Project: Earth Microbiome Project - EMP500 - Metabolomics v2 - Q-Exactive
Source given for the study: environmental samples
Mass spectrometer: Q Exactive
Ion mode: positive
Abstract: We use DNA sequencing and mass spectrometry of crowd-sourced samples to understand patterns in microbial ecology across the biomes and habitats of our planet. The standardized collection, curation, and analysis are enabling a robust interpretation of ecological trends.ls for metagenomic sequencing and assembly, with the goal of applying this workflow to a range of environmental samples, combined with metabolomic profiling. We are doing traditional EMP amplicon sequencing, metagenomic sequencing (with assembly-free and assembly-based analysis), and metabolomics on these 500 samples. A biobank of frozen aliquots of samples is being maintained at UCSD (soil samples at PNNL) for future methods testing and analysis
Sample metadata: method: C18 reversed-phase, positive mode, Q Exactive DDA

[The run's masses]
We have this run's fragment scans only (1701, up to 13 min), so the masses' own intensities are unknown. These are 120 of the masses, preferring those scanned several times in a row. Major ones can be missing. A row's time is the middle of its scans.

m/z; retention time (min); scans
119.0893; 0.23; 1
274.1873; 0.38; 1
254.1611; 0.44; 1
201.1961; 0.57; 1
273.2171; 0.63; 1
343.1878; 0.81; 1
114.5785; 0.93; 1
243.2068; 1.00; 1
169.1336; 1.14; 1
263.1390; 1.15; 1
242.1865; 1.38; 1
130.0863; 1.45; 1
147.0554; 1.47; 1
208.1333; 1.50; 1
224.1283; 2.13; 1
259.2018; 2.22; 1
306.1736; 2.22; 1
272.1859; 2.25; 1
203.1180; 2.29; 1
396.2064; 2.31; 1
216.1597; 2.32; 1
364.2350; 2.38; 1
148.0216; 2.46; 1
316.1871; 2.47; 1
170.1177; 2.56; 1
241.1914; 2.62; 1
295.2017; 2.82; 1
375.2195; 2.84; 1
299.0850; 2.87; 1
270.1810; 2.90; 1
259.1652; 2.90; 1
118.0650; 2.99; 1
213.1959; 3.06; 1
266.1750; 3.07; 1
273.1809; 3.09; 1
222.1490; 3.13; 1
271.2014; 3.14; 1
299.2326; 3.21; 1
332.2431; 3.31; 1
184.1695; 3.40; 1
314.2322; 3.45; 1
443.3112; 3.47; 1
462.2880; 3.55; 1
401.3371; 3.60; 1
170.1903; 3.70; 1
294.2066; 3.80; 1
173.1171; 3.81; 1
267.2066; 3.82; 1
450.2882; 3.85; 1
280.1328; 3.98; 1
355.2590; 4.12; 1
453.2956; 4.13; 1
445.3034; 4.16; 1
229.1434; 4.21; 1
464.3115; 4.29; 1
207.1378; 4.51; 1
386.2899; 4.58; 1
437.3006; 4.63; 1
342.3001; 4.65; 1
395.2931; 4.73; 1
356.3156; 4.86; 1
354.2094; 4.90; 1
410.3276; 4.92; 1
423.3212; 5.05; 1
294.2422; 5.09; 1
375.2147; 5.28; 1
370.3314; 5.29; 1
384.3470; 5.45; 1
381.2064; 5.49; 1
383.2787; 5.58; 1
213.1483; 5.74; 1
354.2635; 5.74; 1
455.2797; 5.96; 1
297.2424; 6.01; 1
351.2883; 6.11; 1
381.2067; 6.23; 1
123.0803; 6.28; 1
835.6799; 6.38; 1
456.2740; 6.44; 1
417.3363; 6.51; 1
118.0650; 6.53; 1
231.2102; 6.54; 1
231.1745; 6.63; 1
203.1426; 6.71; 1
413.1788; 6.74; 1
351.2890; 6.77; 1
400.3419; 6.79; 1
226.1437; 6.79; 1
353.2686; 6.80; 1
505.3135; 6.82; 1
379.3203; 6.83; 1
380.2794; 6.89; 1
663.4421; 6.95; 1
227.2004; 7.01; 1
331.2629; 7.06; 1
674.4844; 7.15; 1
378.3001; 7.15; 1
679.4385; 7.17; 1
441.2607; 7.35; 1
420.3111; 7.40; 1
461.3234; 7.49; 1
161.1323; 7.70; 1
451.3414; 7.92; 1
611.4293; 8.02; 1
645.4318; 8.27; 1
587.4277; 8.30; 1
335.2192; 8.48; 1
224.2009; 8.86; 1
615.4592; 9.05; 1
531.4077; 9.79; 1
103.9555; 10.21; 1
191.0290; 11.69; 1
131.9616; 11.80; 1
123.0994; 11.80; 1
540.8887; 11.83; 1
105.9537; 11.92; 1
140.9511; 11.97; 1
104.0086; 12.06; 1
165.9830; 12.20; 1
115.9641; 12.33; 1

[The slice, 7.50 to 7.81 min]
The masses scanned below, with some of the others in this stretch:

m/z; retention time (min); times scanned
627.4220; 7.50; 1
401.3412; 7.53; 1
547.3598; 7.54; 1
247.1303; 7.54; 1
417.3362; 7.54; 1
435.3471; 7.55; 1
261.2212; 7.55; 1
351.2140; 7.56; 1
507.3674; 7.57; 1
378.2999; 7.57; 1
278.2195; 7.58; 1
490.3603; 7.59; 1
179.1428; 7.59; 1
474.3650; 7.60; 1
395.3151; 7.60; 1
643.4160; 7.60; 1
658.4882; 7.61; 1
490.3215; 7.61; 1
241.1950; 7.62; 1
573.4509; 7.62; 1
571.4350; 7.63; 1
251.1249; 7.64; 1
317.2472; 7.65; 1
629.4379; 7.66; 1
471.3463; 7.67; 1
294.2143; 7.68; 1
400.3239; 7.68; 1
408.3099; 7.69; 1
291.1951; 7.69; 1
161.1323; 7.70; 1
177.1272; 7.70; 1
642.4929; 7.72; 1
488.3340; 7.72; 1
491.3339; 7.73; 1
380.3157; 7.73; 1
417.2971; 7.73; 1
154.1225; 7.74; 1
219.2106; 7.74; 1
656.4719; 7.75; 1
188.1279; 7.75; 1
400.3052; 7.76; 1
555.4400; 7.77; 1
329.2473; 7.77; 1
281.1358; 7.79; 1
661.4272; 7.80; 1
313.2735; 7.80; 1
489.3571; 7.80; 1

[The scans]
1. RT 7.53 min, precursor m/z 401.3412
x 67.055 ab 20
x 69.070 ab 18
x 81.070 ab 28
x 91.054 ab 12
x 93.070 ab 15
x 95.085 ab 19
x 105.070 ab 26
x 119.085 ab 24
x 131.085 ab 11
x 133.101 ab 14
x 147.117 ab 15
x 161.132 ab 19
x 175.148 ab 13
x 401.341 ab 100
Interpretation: Ion formula C27H45O2+; adduct and structure open.
Assigned peaks: m/z 67.055 C5H7+ | m/z 69.070 C5H9+ | m/z 81.070 C6H9+ | m/z 91.054 C7H7+ | m/z 93.070 C7H9+ | m/z 95.085 C7H11+ | m/z 105.070 C8H9+ | m/z 119.085 C9H11+ | m/z 131.085 C10H11+ | m/z 133.101 C10H13+ | m/z 147.117 C11H15+ | m/z 161.132 C12H17+ | m/z 175.148 C13H19+ | m/z 401.341 precursor

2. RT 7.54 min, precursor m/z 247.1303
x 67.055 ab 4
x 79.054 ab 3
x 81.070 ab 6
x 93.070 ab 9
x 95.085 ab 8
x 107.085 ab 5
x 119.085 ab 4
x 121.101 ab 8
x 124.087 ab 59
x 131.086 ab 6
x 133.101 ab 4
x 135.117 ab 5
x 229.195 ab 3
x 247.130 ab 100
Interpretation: Ion formula C13H20NaO3+; adduct and structure open. Another ion of the same compound would help confirm this.

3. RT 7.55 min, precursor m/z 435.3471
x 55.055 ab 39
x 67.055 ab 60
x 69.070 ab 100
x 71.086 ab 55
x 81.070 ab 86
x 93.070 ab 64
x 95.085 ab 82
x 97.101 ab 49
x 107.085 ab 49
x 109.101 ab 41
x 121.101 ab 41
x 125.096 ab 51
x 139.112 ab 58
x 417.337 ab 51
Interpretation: Ion formula C27H47O4+; adduct and structure open.
Assigned peaks: m/z 55.055 C4H7+ | m/z 67.055 C5H7+ | m/z 69.070 C5H9+ | m/z 71.086 C5H11+ | m/z 81.070 C6H9+ | m/z 93.070 C7H9+ | m/z 95.085 C7H11+ | m/z 97.101 C7H13+ | m/z 107.085 C8H11+ | m/z 109.101 C8H13+ | m/z 125.096 C8H13O+ | m/z 139.112 C9H15O+ | m/z 417.337 C27H45O3+

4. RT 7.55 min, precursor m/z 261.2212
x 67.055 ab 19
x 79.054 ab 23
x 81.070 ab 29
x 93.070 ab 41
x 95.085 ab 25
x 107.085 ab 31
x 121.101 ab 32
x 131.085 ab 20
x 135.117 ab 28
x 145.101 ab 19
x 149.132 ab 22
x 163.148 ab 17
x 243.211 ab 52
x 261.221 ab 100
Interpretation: Tentatively the lipid FA 18:3 (C18H30O2, [M+H-H2O]+).
Assigned peaks: m/z 67.055 C5H7+ | m/z 79.054 C6H7+ | m/z 81.070 C6H9+ | m/z 93.070 C7H9+ | m/z 95.085 C7H11+ | m/z 107.085 C8H11+ | m/z 131.085 C10H11+ | m/z 135.117 C10H15+ | m/z 145.101 C11H13+ | m/z 149.132 C11H17+ | m/z 163.148 C12H19+ | m/z 243.211 C18H27+ | m/z 261.221 precursor

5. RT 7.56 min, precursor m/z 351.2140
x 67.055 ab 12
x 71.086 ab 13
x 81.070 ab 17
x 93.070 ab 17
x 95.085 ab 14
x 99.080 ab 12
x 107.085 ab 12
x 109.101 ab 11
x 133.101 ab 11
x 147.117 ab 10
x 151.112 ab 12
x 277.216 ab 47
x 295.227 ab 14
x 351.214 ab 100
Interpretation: Tentative composition C18H32NaO5+. The call may need more than this one scan.
Assigned peaks: m/z 67.055 C5H7+ | m/z 71.086 C5H11+ | m/z 81.070 C6H9+ | m/z 93.070 C7H9+ | m/z 95.085 C7H11+ | m/z 99.080 C6H11O+ | m/z 107.085 C8H11+ | m/z 109.101 C8H13+ | m/z 133.101 C10H13+ | m/z 147.117 C11H15+ | m/z 151.112 C10H15O+ | m/z 277.216 C18H29O2+ | m/z 351.214 precursor

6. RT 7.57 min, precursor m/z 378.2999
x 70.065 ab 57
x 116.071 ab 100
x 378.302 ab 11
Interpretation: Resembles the [M+H-H2O]+ spectrum of 3-hydroxyhexadecanoyl proline (CCCCCCCCCCCCCC(O)CC(=O)N1CCCC1C(=O)O, m/z 352.2846); the precursor differs by +C2H2. That gives C23H40NO3+. Likely change: C2H2 more (two carbons and a double bond).
Assigned peaks: m/z 70.065 C4H8N+ | m/z 116.071 C5H10NO2+ | m/z 378.302 precursor

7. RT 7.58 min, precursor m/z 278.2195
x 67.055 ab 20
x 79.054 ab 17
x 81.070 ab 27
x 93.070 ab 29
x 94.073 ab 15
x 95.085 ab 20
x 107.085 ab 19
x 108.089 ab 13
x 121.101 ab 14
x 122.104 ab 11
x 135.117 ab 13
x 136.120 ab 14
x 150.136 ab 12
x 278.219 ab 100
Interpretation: Tentatively the lipid FA 18:3;O (C18H30O3, [M+H-H2O]+). The selected precursor is its M+1 isotope peak.

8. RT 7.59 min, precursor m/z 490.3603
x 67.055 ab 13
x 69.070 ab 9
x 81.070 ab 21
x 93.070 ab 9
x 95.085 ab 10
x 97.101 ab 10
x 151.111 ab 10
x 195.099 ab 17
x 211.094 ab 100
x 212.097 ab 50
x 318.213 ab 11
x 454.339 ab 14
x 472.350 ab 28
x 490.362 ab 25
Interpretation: Losses from the precursor: H2O to 472.350, 2 H2O to 454.339. Fragments with one fitting formula: 151.111 C10H15O+, 97.101 C7H13+, 95.085 C7H11+, 93.070 C7H9+, 81.070 C6H9+, 69.070 C5H9+, 67.055 C5H7+. No formula scored well. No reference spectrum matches.

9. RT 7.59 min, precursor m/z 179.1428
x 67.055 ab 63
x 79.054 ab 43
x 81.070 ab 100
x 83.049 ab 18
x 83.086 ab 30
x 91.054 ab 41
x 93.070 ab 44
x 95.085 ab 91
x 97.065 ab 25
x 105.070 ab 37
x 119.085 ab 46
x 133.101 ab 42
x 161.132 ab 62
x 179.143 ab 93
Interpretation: Ion formula C12H19O+; adduct and structure open.
Assigned peaks: m/z 67.055 C5H7+ | m/z 79.054 C6H7+ | m/z 81.070 C6H9+ | m/z 83.049 C5H7O+ | m/z 83.086 C6H11+ | m/z 91.054 C7H7+ | m/z 93.070 C7H9+ | m/z 95.085 C7H11+ | m/z 97.065 C6H9O+ | m/z 105.070 C8H9+ | m/z 119.085 C9H11+ | m/z 133.101 C10H13+ | m/z 161.132 C12H17+ | m/z 179.143 precursor

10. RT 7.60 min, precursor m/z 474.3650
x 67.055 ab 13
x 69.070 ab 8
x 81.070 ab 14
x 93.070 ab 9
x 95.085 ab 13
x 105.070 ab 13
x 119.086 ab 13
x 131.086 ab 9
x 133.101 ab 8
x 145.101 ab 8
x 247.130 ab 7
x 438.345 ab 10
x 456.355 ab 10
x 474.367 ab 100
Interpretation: Likely formula C30H48O4 ([M+H]+, ion C30H49O4+). The selected precursor is its M+1 isotope peak.

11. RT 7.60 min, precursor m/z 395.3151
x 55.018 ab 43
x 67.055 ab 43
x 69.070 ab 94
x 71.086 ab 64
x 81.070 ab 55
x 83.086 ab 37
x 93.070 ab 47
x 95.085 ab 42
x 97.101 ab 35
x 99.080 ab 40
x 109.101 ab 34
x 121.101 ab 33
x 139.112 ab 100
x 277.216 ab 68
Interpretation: Ion formula C24H43O4+; adduct and structure open.
Assigned peaks: m/z 55.018 C3H3O+ | m/z 67.055 C5H7+ | m/z 69.070 C5H9+ | m/z 71.086 C5H11+ | m/z 81.070 C6H9+ | m/z 83.086 C6H11+ | m/z 93.070 C7H9+ | m/z 95.085 C7H11+ | m/z 97.101 C7H13+ | m/z 99.080 C6H11O+ | m/z 109.101 C8H13+ | m/z 139.112 C9H15O+ | m/z 277.216 C18H29O2+

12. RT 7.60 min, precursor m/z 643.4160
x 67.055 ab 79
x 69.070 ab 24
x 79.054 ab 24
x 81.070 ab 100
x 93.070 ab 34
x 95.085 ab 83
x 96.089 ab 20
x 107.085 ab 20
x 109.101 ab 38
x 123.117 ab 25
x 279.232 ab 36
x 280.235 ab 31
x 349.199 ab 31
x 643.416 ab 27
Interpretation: Tentative composition C36H60NaO8+.
Assigned peaks: m/z 67.055 C5H7+ | m/z 69.070 C5H9+ | m/z 79.054 C6H7+ | m/z 81.070 C6H9+ | m/z 93.070 C7H9+ | m/z 95.085 C7H11+ | m/z 107.085 C8H11+ | m/z 109.101 C8H13+ | m/z 123.117 C9H15+ | m/z 279.232 C18H31O2+ | m/z 349.199 C18H30NaO5+ | m/z 643.416 precursor

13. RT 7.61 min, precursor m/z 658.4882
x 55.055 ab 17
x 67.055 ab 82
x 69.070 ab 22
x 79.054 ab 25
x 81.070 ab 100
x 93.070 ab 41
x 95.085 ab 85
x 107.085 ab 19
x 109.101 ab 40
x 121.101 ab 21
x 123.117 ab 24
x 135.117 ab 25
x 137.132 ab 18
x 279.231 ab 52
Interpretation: Tentative composition C36H68NO9+. Another ion of the same compound would help confirm this.
Assigned peaks: m/z 55.055 C4H7+ | m/z 67.055 C5H7+ | m/z 69.070 C5H9+ | m/z 79.054 C6H7+ | m/z 81.070 C6H9+ | m/z 93.070 C7H9+ | m/z 95.085 C7H11+ | m/z 107.085 C8H11+ | m/z 109.101 C8H13+ | m/z 123.117 C9H15+ | m/z 135.117 C10H15+ | m/z 137.132 C10H17+ | m/z 279.231 C18H31O2+

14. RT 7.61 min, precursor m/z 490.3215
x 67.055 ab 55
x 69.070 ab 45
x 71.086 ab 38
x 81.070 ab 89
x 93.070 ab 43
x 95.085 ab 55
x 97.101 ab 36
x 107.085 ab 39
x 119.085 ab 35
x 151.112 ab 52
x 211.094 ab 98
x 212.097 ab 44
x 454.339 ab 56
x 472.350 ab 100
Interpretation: Fragments with one fitting formula: 151.112 C10H15O+, 119.085 C9H11+, 107.085 C8H11+, 97.101 C7H13+, 95.085 C7H11+, 93.070 C7H9+, 81.070 C6H9+, 71.086 C5H11+, 69.070 C5H9+, 67.055 C5H7+. No formula scored well. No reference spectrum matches.

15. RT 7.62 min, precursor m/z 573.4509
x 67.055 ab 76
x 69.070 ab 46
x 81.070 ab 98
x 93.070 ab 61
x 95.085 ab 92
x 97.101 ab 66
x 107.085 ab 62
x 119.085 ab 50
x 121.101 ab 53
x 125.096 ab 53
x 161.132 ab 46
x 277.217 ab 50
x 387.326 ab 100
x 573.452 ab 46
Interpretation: Tentative composition C36H61O5+. Another ion of the same compound would help confirm this.
Assigned peaks: m/z 67.055 C5H7+ | m/z 69.070 C5H9+ | m/z 81.070 C6H9+ | m/z 93.070 C7H9+ | m/z 95.085 C7H11+ | m/z 97.101 C7H13+ | m/z 107.085 C8H11+ | m/z 119.085 C9H11+ | m/z 125.096 C8H13O+ | m/z 161.132 C12H17+ | m/z 277.217 C18H29O2+ | m/z 387.326 C26H43O2+ | m/z 573.452 precursor

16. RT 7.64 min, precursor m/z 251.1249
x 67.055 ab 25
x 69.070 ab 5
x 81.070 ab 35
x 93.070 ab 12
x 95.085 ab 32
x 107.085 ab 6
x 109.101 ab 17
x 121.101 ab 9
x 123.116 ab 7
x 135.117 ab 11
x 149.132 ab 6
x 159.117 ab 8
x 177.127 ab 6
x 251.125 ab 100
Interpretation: Likely formula C12H20O4 ([M+Na]+, ion C12H20NaO4+).
Assigned peaks: m/z 67.055 C5H7+ | m/z 69.070 C5H9+ | m/z 81.070 C6H9+ | m/z 93.070 C7H9+ | m/z 95.085 C7H11+ | m/z 107.085 C8H11+ | m/z 109.101 C8H13+ | m/z 123.116 C9H15+ | m/z 135.117 C10H15+ | m/z 149.132 C11H17+ | m/z 159.117 C12H15+ | m/z 177.127 C12H17O+ | m/z 251.125 precursor

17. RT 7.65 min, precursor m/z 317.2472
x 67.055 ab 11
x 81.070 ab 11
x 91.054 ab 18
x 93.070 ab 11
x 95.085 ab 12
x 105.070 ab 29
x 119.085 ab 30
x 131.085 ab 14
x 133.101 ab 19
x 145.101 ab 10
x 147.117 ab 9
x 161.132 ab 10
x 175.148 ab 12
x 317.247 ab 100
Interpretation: Ion formula C21H33O2+; adduct and structure open.
Assigned peaks: m/z 67.055 C5H7+ | m/z 81.070 C6H9+ | m/z 91.054 C7H7+ | m/z 93.070 C7H9+ | m/z 95.085 C7H11+ | m/z 105.070 C8H9+ | m/z 119.085 C9H11+ | m/z 131.085 C10H11+ | m/z 133.101 C10H13+ | m/z 145.101 C11H13+ | m/z 147.117 C11H15+ | m/z 161.132 C12H17+ | m/z 175.148 C13H19+ | m/z 317.247 precursor

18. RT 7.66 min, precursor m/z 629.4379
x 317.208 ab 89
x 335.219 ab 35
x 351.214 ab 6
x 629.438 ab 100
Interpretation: Likely formula C36H62O7 ([M+Na]+, ion C36H62NaO7+). Class: Fatty Acyls.
Assigned peaks: m/z 317.208 C18H30NaO3+ | m/z 335.219 C18H32NaO4+ | m/z 351.214 C18H32NaO5+ | m/z 629.438 precursor

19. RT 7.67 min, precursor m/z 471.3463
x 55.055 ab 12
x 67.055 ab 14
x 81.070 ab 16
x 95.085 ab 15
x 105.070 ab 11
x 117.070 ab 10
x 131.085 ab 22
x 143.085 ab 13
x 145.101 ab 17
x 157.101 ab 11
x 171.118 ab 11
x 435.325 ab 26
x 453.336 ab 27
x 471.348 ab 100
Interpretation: Ion formula C30H47O4+; adduct and structure open.
Assigned peaks: m/z 55.055 C4H7+ | m/z 67.055 C5H7+ | m/z 81.070 C6H9+ | m/z 95.085 C7H11+ | m/z 105.070 C8H9+ | m/z 117.070 C9H9+ | m/z 131.085 C10H11+ | m/z 143.085 C11H11+ | m/z 145.101 C11H13+ | m/z 157.101 C12H13+ | m/z 171.118 C13H15+ | m/z 435.325 C30H43O2+ | m/z 453.336 C30H45O3+ | m/z 471.348 precursor

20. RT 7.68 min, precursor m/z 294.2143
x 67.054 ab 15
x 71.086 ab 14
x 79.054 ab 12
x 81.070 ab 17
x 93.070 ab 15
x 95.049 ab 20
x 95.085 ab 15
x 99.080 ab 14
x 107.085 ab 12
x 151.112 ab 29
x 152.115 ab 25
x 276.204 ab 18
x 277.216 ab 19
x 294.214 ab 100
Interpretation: Ion formula C18H29O3+; adduct and structure open. Class: Fatty Acyls. The selected precursor is its M+1 isotope peak.

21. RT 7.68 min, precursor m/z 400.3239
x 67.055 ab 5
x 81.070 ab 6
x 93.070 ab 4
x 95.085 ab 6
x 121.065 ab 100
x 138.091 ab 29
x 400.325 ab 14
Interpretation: Ranked ion formulas (unconfirmed): C23H46NO2S+ 0.89. If right, neutral C23H45NO2S, [M+H]+. Under C23H46NO2S+: fragment formulas: 138.091 C8H12NO+, 121.065 C8H9O+, 95.085 C7H11+, 93.070 C7H9+, 81.070 C6H9+, 67.055 C5H7+. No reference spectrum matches.

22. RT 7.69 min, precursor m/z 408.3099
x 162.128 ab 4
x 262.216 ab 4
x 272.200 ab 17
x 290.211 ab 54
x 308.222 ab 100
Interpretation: Tentative composition C24H42NO4+.
Assigned peaks: m/z 162.128 C11H16N+ | m/z 262.216 C17H28NO+ | m/z 290.211 C18H28NO2+ | m/z 308.222 C18H30NO3+

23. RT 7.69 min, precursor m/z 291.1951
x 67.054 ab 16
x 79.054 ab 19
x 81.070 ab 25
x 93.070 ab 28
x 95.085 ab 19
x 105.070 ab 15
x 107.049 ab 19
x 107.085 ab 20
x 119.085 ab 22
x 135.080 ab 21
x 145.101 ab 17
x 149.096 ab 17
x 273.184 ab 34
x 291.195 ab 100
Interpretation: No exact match. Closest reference: FA 18:4;O ([M+H-H2O]+ 275.2006), shifted by +15.9949 (+O). Ion formula C18H27O3+. Reads as an extra oxygen (hydroxylated or oxidized form). The formula is firmer than the structure.
Assigned peaks: m/z 67.054 C5H7+ | m/z 79.054 C6H7+ | m/z 81.070 C6H9+ | m/z 93.070 C7H9+ | m/z 95.085 C7H11+ | m/z 105.070 C8H9+ | m/z 107.049 C7H7O+ | m/z 107.085 C8H11+ | m/z 119.085 C9H11+ | m/z 135.080 C9H11O+ | m/z 145.101 C11H13+ | m/z 149.096 C10H13O+ | m/z 273.184 C18H25O2+ | m/z 291.195 precursor

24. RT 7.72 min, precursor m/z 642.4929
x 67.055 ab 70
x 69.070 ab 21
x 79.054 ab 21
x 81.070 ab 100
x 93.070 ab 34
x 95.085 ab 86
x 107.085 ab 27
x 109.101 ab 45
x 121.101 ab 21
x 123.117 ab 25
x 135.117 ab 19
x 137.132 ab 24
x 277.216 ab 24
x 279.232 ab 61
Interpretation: Ranked ion formulas (unconfirmed): C36H68NO8+ 0.71. Under C36H68NO8+: fragment formulas: 279.232 C18H31O2+, 277.216 C18H29O2+, 137.132 C10H17+, 135.117 C10H15+, 123.117 C9H15+, 109.101 C8H13+, 107.085 C8H11+, 95.085 C7H11+, 93.070 C7H9+, 81.070 C6H9+, 79.054 C6H7+, 69.070 C5H9+, 67.055 C5H7+. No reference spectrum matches.

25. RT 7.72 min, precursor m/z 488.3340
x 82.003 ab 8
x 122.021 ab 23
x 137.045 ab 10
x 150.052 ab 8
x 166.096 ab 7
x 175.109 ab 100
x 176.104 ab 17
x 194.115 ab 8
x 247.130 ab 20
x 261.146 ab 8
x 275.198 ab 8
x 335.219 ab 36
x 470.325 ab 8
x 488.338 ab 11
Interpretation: Tentative composition C27H47NNaO5+. Another ion of the same compound would help confirm this.
Assigned peaks: m/z 122.021 C4H5NNaO2+ | m/z 137.045 C4H9O5+ | m/z 150.052 C6H9NNaO2+ | m/z 175.109 C10H16NaO+ | m/z 176.104 C9H15NNaO+ | m/z 194.115 C9H17NNaO2+ | m/z 247.130 C13H20NaO3+ | m/z 261.146 C14H22NaO3+ | m/z 275.198 C16H28NaO2+ | m/z 335.219 C18H32NaO4+ | m/z 470.325 C27H45NNaO4+ | m/z 488.338 precursor

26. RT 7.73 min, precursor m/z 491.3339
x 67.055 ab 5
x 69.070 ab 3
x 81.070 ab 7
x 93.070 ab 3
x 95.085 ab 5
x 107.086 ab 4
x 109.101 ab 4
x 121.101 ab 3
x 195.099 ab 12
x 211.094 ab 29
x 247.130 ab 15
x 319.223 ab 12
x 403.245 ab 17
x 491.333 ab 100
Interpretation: Tentative composition C27H48NaO6+.
Assigned peaks: m/z 67.055 C5H7+ | m/z 69.070 C5H9+ | m/z 81.070 C6H9+ | m/z 93.070 C7H9+ | m/z 95.085 C7H11+ | m/z 107.086 C8H11+ | m/z 109.101 C8H13+ | m/z 195.099 C9H16NaO3+ | m/z 211.094 C9H16NaO4+ | m/z 247.130 C13H20NaO3+ | m/z 319.223 C18H32NaO3+ | m/z 403.245 C22H36NaO5+ | m/z 491.333 precursor

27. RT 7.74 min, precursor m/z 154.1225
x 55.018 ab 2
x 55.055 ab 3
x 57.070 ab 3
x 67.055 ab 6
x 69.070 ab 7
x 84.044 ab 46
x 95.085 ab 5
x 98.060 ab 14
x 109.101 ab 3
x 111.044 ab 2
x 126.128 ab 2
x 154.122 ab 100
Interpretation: Ion formula C9H16NO+; adduct and structure open.
Assigned peaks: m/z 55.018 C3H3O+ | m/z 55.055 C4H7+ | m/z 57.070 C4H9+ | m/z 67.055 C5H7+ | m/z 69.070 C5H9+ | m/z 84.044 C4H6NO+ | m/z 95.085 C7H11+ | m/z 98.060 C5H8NO+ | m/z 109.101 C8H13+ | m/z 126.128 C8H16N+ | m/z 154.122 precursor

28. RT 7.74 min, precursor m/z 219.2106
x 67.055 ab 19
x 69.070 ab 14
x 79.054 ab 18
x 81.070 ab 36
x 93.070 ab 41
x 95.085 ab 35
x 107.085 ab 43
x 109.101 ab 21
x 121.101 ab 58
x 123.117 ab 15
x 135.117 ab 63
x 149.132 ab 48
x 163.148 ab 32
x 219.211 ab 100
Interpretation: Ion formula C16H27+; adduct and structure open.
Assigned peaks: m/z 67.055 C5H7+ | m/z 69.070 C5H9+ | m/z 79.054 C6H7+ | m/z 81.070 C6H9+ | m/z 93.070 C7H9+ | m/z 95.085 C7H11+ | m/z 107.085 C8H11+ | m/z 109.101 C8H13+ | m/z 123.117 C9H15+ | m/z 135.117 C10H15+ | m/z 149.132 C11H17+ | m/z 163.148 C12H19+ | m/z 219.211 precursor

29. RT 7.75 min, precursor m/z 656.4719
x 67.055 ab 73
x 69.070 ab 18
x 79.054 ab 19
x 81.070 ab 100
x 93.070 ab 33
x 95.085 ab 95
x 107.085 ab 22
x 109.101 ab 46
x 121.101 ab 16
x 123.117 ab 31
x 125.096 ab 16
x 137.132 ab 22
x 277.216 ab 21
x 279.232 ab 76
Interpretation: Tentative composition C36H66NO9+.
Assigned peaks: m/z 67.055 C5H7+ | m/z 69.070 C5H9+ | m/z 79.054 C6H7+ | m/z 81.070 C6H9+ | m/z 93.070 C7H9+ | m/z 95.085 C7H11+ | m/z 107.085 C8H11+ | m/z 109.101 C8H13+ | m/z 123.117 C9H15+ | m/z 125.096 C8H13O+ | m/z 137.132 C10H17+ | m/z 277.216 C18H29O2+ | m/z 279.232 C18H31O2+

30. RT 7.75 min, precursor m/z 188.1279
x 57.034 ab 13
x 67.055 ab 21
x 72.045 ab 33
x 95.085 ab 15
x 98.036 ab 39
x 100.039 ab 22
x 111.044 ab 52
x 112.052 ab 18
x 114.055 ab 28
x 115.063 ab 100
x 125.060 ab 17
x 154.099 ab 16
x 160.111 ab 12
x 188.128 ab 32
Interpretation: Tentative composition C9H18NO3+. Another ion of the same compound would help confirm this.
Assigned peaks: m/z 57.034 C3H5O+ | m/z 67.055 C5H7+ | m/z 72.045 C3H6NO+ | m/z 95.085 C7H11+ | m/z 100.039 C4H6NO2+ | m/z 111.044 C6H7O2+ | m/z 114.055 C5H8NO2+ | m/z 125.060 C7H9O2+ | m/z 188.128 precursor

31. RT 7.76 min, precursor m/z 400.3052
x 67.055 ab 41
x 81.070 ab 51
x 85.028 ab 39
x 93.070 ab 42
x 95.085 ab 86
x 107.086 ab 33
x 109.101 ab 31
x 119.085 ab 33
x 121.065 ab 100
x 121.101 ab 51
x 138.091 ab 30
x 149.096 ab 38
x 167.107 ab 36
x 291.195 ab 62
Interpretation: Tentative composition C22H42NO5+.
Assigned peaks: m/z 67.055 C5H7+ | m/z 81.070 C6H9+ | m/z 85.028 C4H5O2+ | m/z 93.070 C7H9+ | m/z 95.085 C7H11+ | m/z 107.086 C8H11+ | m/z 109.101 C8H13+ | m/z 119.085 C9H11+ | m/z 121.065 C8H9O+ | m/z 149.096 C10H13O+ | m/z 167.107 C10H15O2+

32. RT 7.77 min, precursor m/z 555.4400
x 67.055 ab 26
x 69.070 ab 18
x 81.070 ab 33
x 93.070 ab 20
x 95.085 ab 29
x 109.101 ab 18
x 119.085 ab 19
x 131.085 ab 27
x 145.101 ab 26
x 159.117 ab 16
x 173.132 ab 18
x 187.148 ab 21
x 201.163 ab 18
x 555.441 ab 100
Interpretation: Ion formula C36H59O4+; adduct and structure open.
Assigned peaks: m/z 67.055 C5H7+ | m/z 69.070 C5H9+ | m/z 81.070 C6H9+ | m/z 93.070 C7H9+ | m/z 95.085 C7H11+ | m/z 109.101 C8H13+ | m/z 119.085 C9H11+ | m/z 131.085 C10H11+ | m/z 145.101 C11H13+ | m/z 159.117 C12H15+ | m/z 173.132 C13H17+ | m/z 187.148 C14H19+ | m/z 201.163 C15H21+ | m/z 555.441 precursor

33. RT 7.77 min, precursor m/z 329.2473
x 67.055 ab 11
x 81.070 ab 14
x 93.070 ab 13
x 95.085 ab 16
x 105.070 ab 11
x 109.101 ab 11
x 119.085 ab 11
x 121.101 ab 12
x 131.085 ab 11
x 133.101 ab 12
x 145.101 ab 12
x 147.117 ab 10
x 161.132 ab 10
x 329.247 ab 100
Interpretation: Ion formula C22H33O2+; adduct and structure open. Class: Fatty Acyls.
Assigned peaks: m/z 67.055 C5H7+ | m/z 81.070 C6H9+ | m/z 93.070 C7H9+ | m/z 95.085 C7H11+ | m/z 105.070 C8H9+ | m/z 109.101 C8H13+ | m/z 119.085 C9H11+ | m/z 131.085 C10H11+ | m/z 133.101 C10H13+ | m/z 145.101 C11H13+ | m/z 147.117 C11H15+ | m/z 161.132 C12H17+ | m/z 329.247 precursor

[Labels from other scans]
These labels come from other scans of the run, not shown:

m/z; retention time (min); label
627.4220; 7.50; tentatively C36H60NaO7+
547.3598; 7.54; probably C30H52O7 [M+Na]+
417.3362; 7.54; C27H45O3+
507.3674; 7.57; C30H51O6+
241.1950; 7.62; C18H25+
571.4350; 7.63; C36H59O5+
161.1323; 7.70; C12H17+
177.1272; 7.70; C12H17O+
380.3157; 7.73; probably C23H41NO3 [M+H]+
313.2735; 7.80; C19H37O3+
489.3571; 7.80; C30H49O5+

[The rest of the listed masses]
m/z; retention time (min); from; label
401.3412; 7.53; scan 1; C27H45O2+
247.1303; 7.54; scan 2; probably C13H20NaO3+
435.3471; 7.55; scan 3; C27H47O4+
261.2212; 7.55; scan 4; tentatively FA 18:3, C18H30O2 [M+H-H2O]+
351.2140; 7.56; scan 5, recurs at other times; tentatively C18H32NaO5+ (perhaps background, or a peak's tail)
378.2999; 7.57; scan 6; C23H40NO3+
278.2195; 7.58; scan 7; perhaps an isotope peak of C18H29O2+
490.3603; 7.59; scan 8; no label
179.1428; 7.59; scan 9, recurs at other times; C12H19O+ (perhaps background, or a peak's tail)
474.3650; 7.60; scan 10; perhaps an isotope peak of C30H49O4+
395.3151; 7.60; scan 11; C24H43O4+
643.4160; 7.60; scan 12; tentatively C36H60NaO8+
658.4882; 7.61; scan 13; tentatively C36H68NO9+
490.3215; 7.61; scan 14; no label
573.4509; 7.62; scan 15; tentatively C36H61O5+
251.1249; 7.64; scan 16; probably C12H20O4 [M+Na]+
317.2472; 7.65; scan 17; C21H33O2+
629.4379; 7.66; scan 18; probably C36H62O7 [M+Na]+
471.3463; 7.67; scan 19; C30H47O4+
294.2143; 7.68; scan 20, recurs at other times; perhaps an isotope peak of C18H29O3+ (perhaps background, or a peak's tail)
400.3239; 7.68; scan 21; no label
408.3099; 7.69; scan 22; tentatively C24H42NO4+
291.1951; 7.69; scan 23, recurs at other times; C18H27O3+ (perhaps background, or a peak's tail)
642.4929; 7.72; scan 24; no label
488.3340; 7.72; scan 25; tentatively C27H47NNaO5+
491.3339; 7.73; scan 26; tentatively C27H48NaO6+
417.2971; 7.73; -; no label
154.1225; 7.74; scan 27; C9H16NO+
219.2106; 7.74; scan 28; C16H27+
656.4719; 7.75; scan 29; tentatively C36H66NO9+
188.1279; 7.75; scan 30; tentatively C9H18NO3+
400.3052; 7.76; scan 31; tentatively C22H42NO5+
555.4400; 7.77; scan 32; C36H59O4+
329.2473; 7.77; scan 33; C22H33O2+
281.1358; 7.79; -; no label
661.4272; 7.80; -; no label